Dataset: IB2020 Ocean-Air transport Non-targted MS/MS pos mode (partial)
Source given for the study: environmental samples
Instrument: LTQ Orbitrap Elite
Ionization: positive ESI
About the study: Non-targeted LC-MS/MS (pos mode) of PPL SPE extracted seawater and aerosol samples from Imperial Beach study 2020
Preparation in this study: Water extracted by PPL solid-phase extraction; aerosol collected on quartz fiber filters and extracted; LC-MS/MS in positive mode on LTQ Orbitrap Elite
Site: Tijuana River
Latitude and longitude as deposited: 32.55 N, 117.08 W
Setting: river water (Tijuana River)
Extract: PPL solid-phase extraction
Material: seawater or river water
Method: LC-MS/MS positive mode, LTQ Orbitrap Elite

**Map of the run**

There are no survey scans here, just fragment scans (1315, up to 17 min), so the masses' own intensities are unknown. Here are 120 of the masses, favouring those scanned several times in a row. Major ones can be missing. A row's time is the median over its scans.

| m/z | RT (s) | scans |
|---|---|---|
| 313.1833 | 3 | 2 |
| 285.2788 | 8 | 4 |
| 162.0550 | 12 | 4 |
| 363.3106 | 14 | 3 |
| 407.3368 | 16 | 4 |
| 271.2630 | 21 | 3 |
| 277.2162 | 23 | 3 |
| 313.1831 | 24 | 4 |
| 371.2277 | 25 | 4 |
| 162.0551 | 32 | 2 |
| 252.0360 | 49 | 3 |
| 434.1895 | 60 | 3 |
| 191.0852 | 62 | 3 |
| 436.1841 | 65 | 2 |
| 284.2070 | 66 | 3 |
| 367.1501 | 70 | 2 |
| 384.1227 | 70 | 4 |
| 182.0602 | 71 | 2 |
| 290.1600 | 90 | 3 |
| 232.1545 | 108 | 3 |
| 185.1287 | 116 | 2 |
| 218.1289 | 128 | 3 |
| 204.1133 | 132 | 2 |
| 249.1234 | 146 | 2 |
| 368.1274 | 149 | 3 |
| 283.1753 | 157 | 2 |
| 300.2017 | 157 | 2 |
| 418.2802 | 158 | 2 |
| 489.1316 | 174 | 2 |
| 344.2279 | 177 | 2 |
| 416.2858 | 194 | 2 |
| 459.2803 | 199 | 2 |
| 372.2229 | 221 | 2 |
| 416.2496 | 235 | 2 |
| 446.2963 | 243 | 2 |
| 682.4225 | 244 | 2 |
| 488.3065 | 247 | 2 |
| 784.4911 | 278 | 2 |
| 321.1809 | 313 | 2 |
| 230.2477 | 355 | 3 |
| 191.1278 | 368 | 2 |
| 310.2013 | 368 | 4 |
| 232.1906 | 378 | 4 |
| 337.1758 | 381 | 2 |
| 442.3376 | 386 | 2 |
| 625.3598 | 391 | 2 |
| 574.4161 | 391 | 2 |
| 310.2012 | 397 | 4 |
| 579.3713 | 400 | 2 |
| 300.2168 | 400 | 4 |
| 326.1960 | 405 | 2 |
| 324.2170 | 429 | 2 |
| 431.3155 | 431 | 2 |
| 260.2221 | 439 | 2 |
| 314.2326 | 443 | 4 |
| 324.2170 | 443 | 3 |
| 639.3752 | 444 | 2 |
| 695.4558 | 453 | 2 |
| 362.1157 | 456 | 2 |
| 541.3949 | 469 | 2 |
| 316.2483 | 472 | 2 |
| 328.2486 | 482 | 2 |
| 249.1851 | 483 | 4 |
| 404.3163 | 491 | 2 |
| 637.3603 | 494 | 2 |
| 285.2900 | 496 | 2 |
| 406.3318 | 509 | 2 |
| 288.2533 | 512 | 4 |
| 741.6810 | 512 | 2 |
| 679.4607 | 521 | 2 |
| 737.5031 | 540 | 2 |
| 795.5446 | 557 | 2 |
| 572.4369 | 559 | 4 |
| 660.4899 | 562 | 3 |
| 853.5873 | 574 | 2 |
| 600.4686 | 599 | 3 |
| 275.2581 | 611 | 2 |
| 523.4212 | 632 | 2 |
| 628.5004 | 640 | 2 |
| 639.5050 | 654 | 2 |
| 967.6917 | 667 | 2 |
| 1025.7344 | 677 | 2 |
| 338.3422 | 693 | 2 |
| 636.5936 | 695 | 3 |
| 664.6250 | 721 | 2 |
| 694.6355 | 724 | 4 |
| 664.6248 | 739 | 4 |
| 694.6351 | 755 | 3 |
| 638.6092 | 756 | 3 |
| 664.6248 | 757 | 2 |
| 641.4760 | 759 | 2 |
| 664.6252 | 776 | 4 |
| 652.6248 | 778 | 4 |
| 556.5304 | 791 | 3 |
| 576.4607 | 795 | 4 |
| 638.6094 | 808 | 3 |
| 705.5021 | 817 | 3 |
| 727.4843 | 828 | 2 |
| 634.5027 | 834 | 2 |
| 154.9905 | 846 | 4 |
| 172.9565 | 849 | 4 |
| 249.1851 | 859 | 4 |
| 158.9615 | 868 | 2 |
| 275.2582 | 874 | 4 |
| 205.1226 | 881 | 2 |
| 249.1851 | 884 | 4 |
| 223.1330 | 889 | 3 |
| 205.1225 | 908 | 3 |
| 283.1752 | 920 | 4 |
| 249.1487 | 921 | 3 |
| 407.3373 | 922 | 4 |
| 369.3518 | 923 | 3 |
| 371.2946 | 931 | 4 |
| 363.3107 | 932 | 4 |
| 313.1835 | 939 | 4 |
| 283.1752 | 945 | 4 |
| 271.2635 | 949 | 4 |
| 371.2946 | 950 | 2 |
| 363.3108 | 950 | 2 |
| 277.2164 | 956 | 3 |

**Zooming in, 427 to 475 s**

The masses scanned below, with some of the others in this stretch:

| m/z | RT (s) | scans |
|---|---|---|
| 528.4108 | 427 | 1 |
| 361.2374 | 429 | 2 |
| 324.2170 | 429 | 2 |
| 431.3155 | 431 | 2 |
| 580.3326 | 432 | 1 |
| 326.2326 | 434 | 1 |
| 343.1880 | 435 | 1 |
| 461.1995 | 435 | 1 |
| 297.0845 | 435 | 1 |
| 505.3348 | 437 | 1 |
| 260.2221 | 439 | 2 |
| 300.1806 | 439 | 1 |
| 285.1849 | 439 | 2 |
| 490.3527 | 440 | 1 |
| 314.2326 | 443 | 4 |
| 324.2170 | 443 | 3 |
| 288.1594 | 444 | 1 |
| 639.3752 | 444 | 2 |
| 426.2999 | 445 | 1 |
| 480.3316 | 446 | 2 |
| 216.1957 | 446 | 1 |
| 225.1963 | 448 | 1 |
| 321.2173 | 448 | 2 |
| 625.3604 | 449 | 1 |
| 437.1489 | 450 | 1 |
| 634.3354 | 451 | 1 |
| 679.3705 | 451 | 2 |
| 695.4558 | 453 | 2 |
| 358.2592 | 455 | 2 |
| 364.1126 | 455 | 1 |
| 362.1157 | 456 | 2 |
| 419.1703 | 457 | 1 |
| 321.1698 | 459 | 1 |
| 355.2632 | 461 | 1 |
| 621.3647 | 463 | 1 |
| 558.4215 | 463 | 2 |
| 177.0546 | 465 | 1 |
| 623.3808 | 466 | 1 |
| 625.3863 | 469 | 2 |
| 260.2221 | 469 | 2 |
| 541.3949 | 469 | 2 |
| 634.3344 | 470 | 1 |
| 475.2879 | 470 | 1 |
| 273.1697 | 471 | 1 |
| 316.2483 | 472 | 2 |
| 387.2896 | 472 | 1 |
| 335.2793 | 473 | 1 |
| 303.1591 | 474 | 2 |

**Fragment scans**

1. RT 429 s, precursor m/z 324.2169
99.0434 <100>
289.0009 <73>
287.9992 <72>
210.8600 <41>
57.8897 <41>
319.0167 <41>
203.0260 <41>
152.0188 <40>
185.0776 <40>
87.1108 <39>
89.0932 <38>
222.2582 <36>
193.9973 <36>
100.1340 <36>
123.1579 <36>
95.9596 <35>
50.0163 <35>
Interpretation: Ion formula C18H30NO4+; adduct and structure open.

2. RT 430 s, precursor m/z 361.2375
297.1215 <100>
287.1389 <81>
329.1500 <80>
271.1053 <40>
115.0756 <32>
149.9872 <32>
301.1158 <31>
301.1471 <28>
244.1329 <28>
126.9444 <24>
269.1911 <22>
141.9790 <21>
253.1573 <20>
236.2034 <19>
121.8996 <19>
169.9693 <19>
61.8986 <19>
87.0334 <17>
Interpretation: Ion formula C22H33O4+; adduct and structure open. This scan alone may not settle the call.

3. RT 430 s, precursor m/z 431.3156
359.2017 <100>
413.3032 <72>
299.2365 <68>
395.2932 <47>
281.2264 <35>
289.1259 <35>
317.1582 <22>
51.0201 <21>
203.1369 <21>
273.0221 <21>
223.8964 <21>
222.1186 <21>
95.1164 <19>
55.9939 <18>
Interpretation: Ion formula C27H43O4+; adduct and structure open.

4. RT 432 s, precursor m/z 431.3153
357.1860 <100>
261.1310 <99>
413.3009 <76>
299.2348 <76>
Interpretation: Tentative composition C27H43O4+.

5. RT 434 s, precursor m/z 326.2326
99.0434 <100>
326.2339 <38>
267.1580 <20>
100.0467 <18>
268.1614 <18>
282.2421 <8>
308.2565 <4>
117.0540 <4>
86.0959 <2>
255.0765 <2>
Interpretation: Tentative composition C18H32NO4+. Estimated probability 0.85.
Peak assignments: 99.0434 C5H7O2+; 267.1580 C15H23O4+; 282.2421 C17H32NO2+; 326.2339 precursor

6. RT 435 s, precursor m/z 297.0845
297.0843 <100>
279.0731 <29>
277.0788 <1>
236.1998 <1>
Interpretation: [M+H]+ of C14H11F3N2O2: Flunixin, Cc1c(Nc2ncccc2C(=O)O)cccc1C(F)(F)F. Estimated probability 0.96. Likely class: Benzene and substituted derivatives.
Peak assignments: 279.0731 C14H10F3N2O+; 297.0843 precursor
Candidates for C14H11F3N2O2 [M+H]+, with the chance of each: 0.96 Flunixin, Cc1c(Nc2ncccc2C(=O)O)cccc1C(F)(F)F; 0.04 not listed

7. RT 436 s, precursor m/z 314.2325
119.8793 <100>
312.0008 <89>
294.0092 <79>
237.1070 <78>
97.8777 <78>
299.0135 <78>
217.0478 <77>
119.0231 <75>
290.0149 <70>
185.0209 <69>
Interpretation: Ion formula C17H32NO4+; adduct and structure open. This scan alone may not settle the call.

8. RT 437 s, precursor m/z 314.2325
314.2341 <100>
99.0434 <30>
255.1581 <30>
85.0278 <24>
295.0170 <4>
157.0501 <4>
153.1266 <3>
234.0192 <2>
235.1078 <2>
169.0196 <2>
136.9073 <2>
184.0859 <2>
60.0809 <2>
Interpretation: [M+H]+ of CAR 10:1, C17H31NO4 (rule-based lipid annotation).
Peak assignments: 60.0809 C3H10N+; 85.0278 C4H5O2+; 99.0434 C5H7O2+; 153.1266 C10H17O+; 255.1581 C14H23O4+; 314.2341 precursor

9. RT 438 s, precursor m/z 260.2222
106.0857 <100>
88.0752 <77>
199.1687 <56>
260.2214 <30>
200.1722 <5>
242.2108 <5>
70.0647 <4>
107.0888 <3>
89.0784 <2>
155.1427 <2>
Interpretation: Likely N,N-bis(2-hydroxyethyl)decanamide, CCCCCCCCCC(=O)N(CCO)CCO (C14H29NO3, [M+H]+). Estimated probability 0.77. Likely class: Fatty Acyls.
Peak assignments: 88.0752 C4H10NO+; 106.0857 C4H12NO2+ (*N(CCO)CCO); 199.1687 C12H23O2+; 242.2108 C14H28NO2+; 260.2214 precursor
Candidates for C14H29NO3 [M+H]+, with the chance of each: 0.77 N,N-bis(2-hydroxyethyl)decanamide, CCCCCCCCCC(=O)N(CCO)CCO; 0.23 not listed

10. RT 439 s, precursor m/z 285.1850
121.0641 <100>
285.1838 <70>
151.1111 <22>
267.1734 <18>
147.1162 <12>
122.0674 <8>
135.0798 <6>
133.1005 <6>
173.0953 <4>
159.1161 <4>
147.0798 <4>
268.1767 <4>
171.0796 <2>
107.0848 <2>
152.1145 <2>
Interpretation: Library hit: Androsta-1,4-Dien-3,17-Dione; C19H24O2; [M+H]+; C1=C2CCC3C(CCC4(C)C(=O)CCC34)C2(C)C=CC1=O. (Steroids and steroid derivatives).
Peak assignments: 107.0848 C8H11+; 121.0641 C8H9O+; 133.1005 C10H13+; 135.0798 C9H11O+; 147.0798 C10H11O+; 147.1162 C11H15+; 151.1111 C10H15O+; 159.1161 C12H15+; 171.0796 C12H11O+; 173.0953 C12H13O+; 267.1734 C19H23O+; 285.1838 precursor

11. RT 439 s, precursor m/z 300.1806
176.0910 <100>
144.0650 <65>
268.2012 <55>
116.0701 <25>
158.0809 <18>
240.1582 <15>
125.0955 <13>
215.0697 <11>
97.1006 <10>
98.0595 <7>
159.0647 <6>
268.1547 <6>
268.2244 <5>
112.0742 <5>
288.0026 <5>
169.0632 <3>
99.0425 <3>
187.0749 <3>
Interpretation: Ion formula C15H26NO5+; adduct and structure open. Estimated probability 0.99. Likely class: Carboxylic acids and derivatives.
Peak assignments: 97.1006 C7H13+; 98.0595 C5H8NO+; 112.0742 C6H10NO+; 116.0701 C5H10NO2+; 125.0955 C8H13O+; 144.0650 C6H10NO3+; 158.0809 C7H12NO3+; 159.0647 C7H11O4+; 176.0910 C7H14NO4+; 240.1582 C13H22NO3+

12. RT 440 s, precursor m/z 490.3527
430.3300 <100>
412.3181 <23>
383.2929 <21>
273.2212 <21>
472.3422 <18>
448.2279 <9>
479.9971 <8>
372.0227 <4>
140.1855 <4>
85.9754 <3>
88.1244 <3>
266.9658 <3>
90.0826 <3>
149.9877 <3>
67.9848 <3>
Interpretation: C29H48NO5+; most likely C29H47NO5 as [M+H]+. No structure assigned. Estimated probability 0.92. Likely class: Steroids and steroid derivatives.
Peak assignments: 383.2929 C26H39O2+; 412.3181 C27H42NO2+; 430.3300 C27H44NO3+
Candidates for C29H47NO5 [M+H]+, with the chance of each: 0.17 CC(=O)OC1CC(CO)CNC12OC1CC3C4CCC5CC(O)CCC5(C)C4CCC3(C)C1C2C (in silico); 0.83 not listed

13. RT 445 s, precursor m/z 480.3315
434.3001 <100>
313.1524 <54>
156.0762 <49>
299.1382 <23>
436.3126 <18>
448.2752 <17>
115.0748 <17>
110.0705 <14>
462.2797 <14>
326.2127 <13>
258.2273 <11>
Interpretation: Ion formula C27H46NO6+; adduct and structure open. This scan alone may not settle the call.

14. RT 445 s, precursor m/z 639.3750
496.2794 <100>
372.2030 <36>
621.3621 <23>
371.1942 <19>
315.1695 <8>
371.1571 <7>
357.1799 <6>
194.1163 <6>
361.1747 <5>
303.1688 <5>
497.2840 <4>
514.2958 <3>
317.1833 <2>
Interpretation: Tentative composition C35H51N4O7+. Estimated probability 0.68.
Peak assignments: 194.1163 C11H16NO2+; 303.1688 C17H23N2O3+; 315.1695 C18H23N2O3+; 357.1799 C20H25N2O4+; 361.1747 C19H25N2O5+; 371.1942 C21H27N2O4+; 372.2030 C21H28N2O4+•; 496.2794 C28H38N3O5+; 621.3621 C35H49N4O6+

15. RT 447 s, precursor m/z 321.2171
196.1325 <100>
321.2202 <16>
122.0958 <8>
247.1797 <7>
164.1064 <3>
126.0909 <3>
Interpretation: C18H29N2O3+; most likely C18H28N2O3 as [M+H]+. No structure assigned. Estimated probability 0.86.
Peak assignments: 122.0958 C8H12N+; 196.1325 C11H18NO2+; 247.1797 C15H23N2O+

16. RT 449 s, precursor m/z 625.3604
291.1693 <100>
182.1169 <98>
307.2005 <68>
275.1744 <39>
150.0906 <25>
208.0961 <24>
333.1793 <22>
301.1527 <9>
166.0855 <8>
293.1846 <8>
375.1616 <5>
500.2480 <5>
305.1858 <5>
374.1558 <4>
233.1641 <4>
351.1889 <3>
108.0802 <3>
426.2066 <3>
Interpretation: Tentative composition C34H49N4O7+. Estimated probability 0.69.
Peak assignments: 150.0906 C9H12NO+; 166.0855 C9H12NO2+; 182.1169 C10H16NO2+; 208.0961 C11H14NO3+; 275.1744 C16H23N2O2+; 291.1693 C16H23N2O3+; 293.1846 C16H25N2O3+; 301.1527 C17H21N2O3+; 307.2005 C17H27N2O3+; 333.1793 C18H25N2O4+

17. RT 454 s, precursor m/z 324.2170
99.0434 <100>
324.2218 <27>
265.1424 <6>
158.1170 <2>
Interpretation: Ion formula C18H30NO4+; adduct and structure open. Estimated probability 1.00.
Peak assignments: 99.0434 C5H7O2+; 265.1424 C15H21O4+

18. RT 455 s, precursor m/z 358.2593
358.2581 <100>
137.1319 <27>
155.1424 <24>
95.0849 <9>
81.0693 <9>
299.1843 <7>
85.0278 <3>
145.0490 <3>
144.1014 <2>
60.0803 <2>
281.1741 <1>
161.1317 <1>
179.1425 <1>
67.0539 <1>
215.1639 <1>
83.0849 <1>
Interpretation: Ion formula C19H36NO5+; adduct and structure open. Estimated probability 0.99.
Peak assignments: 60.0803 C3H10N+; 81.0693 C6H9+; 85.0278 C4H5O2+; 95.0849 C7H11+; 137.1319 C10H17+; 144.1014 C7H14NO2+; 145.0490 C6H9O4+; 155.1424 C10H19O+; 299.1843 C16H27O5+; 358.2581 precursor

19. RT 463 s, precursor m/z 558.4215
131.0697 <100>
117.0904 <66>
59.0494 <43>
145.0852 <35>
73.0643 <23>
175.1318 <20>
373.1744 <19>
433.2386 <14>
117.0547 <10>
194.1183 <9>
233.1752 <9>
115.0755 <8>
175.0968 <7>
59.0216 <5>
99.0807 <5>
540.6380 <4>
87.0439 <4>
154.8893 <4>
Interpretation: Tentatively PPG (9), CC(O)COC(C)COC(C)COC(C)COC(C)COC(C)COC(C)COC(C)COC(C)CO or a related isomer (C27H56O10, [M+NH4]+). Estimated probability 0.66.
Peak assignments: 59.0494 C3H7O+; 73.0643 C4H9O+; 99.0807 C6H11O+; 115.0755 C6H11O2+; 117.0547 C5H9O3+; 117.0904 C6H13O2+; 131.0697 C6H11O3+; 145.0852 C7H13O3+; 175.1318 C9H19O3+
Candidates for C27H56O10 [M+NH4]+, with the chance of each: 0.46 PPG (9), CC(O)COC(C)COC(C)COC(C)COC(C)COC(C)COC(C)COC(C)COC(C)CO; 0.54 not listed

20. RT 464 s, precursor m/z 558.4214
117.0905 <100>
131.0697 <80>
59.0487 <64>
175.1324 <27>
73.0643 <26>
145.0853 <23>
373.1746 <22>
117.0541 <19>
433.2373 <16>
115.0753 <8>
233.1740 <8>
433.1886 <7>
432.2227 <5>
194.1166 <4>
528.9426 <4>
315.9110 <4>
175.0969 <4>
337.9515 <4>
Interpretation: C27H60NO10+; most likely C27H56O10 as [M+NH4]+. No structure assigned. Estimated probability 0.92. Likely class: Organooxygen compounds.
Peak assignments: 59.0487 C3H7O+; 73.0643 C4H9O+; 115.0753 C6H11O2+; 117.0541 C5H9O3+; 117.0905 C6H13O2+; 131.0697 C6H11O3+; 145.0853 C7H13O3+; 175.1324 C9H19O3+; 194.1166 C11H16NO2+; 233.1740 C12H25O4+
Candidates for C27H56O10 [M+NH4]+, with the chance of each: 0.18 PPG (9), CC(O)COC(C)COC(C)COC(C)COC(C)COC(C)COC(C)COC(C)COC(C)CO; 0.82 not listed

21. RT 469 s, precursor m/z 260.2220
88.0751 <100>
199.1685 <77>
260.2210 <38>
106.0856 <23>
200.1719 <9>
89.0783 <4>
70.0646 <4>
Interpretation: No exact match. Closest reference: Lauryl diethanolamide, CCCCCCCCCCCC(=O)N(CCO)CCO ([M+H]+ 288.2533), shifted by -28.0313 (-C2H4). That gives C14H29NO3 ([M+H]+). Probably C2H4 fewer (chain two carbons shorter); the site is not known. The scaffold is a hypothesis.
Peak assignments: 70.0646 C4H8N+; 88.0751 C4H10NO+; 106.0856 C4H12NO2+; 199.1685 C12H23O2+; 260.2210 precursor

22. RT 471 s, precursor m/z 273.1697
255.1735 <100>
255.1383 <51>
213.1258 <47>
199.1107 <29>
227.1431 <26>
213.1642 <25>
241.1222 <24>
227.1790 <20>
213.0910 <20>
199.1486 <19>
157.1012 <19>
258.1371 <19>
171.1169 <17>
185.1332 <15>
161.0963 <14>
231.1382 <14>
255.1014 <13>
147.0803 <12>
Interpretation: Ion formula C14H25O5+; adduct and structure open. Another ion of the same compound would help confirm this.

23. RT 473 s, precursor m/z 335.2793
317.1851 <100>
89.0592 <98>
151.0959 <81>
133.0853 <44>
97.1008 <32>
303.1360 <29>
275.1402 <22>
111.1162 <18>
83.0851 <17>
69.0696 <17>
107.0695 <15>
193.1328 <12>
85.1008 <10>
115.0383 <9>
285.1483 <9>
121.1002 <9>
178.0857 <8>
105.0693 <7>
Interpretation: C18H39O5+; most likely C18H38O5 as [M+H]+. No structure assigned. Estimated probability 0.90.
Peak assignments: 69.0696 C5H9+; 83.0851 C6H11+; 85.1008 C6H13+; 97.1008 C7H13+; 105.0693 C8H9+; 107.0695 C4H11O3+; 111.1162 C8H15+; 115.0383 C5H7O3+; 121.1002 C9H13+; 151.0959 C6H15O4+
Candidates for C18H38O5 [M+H]+, with the chance of each: 0.31 2-[2-[2-(2-decoxyethoxy)ethoxy]ethoxy]ethanol, CCCCCCCCCCOCCOCCOCCOCCO; 0.07 12-[2-[2-(2-hydroxyethoxy)ethoxy]ethoxy]dodecan-1-ol, OCCCCCCCCCCCCOCCOCCOCCO; 0.05 2-[2-[2-[2-(3-methylnonoxy)ethoxy]ethoxy]ethoxy]ethanol, CCCCCCC(C)CCOCCOCCOCCOCCO; 0.05 1-[2-[2-(2-hydroxyethoxy)ethoxy]ethoxy]dodecan-2-ol, CCCCCCCCCCC(O)COCCOCCOCCO; 0.52 not listed

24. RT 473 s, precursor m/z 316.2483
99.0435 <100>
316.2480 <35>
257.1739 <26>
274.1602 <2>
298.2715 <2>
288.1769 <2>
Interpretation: Ion formula C17H34NO4+; adduct and structure open. Estimated probability 1.00.
Peak assignments: 99.0435 C5H7O2+; 257.1739 C14H25O4+; 316.2480 precursor

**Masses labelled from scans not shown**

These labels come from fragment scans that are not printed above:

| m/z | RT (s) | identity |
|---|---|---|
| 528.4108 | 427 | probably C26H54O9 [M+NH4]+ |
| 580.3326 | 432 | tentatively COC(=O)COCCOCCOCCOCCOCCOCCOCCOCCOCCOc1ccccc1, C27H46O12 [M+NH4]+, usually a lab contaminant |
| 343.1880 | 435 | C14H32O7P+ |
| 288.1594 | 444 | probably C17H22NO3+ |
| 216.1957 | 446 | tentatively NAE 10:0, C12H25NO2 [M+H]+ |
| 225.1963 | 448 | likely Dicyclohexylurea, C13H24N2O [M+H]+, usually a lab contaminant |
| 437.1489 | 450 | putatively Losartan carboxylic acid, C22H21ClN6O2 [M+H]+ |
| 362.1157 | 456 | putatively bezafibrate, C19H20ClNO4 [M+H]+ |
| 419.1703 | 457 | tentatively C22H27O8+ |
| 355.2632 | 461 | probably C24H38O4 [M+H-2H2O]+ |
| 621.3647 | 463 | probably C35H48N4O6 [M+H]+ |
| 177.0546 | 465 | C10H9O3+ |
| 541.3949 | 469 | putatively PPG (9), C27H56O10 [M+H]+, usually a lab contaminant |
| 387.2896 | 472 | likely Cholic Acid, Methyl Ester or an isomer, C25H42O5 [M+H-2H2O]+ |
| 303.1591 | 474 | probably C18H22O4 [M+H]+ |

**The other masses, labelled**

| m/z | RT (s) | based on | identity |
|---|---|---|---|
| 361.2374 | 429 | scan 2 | probably C22H33O4+ |
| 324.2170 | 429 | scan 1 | probably C18H30NO4+ |
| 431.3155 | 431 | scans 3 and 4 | probably C27H43O4+ |
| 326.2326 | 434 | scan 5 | tentatively C18H32NO4+ |
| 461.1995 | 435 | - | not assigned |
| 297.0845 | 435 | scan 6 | Flunixin, C14H11F3N2O2 [M+H]+ |
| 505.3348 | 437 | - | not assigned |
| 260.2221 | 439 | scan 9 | likely N,N-bis(2-hydroxyethyl)decanamide, C14H29NO3 [M+H]+, usually a lab contaminant |
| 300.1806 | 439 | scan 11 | C15H26NO5+ |
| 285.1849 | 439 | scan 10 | putatively Androsta-1,4-Dien-3,17-Dione, C19H24O2 [M+H]+ |
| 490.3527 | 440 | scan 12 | probably C29H47NO5 [M+H]+ |
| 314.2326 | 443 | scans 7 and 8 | CAR 10:1, C17H31NO4 [M+H]+ |
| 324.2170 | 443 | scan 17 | C18H30NO4+ |
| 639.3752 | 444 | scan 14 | tentatively C35H51N4O7+ |
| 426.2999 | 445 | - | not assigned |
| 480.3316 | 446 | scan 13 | probably C27H46NO6+ |
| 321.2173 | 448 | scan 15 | probably C18H28N2O3 [M+H]+ |
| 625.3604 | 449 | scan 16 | tentatively C34H49N4O7+ |
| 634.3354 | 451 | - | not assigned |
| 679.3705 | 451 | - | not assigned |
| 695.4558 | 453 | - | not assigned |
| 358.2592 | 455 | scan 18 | C19H36NO5+ |
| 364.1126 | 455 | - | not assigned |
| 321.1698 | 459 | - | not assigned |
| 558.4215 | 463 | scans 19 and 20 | tentatively PPG (9) or an isomer, C27H56O10 [M+NH4]+, usually a lab contaminant |
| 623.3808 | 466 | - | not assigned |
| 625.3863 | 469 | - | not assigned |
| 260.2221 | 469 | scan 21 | probably C14H29NO3 [M+H]+ |
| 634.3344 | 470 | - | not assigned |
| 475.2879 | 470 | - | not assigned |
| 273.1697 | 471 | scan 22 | probably C14H25O5+ |
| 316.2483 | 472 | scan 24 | C17H34NO4+ |
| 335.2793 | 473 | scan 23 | probably C18H38O5 [M+H]+ |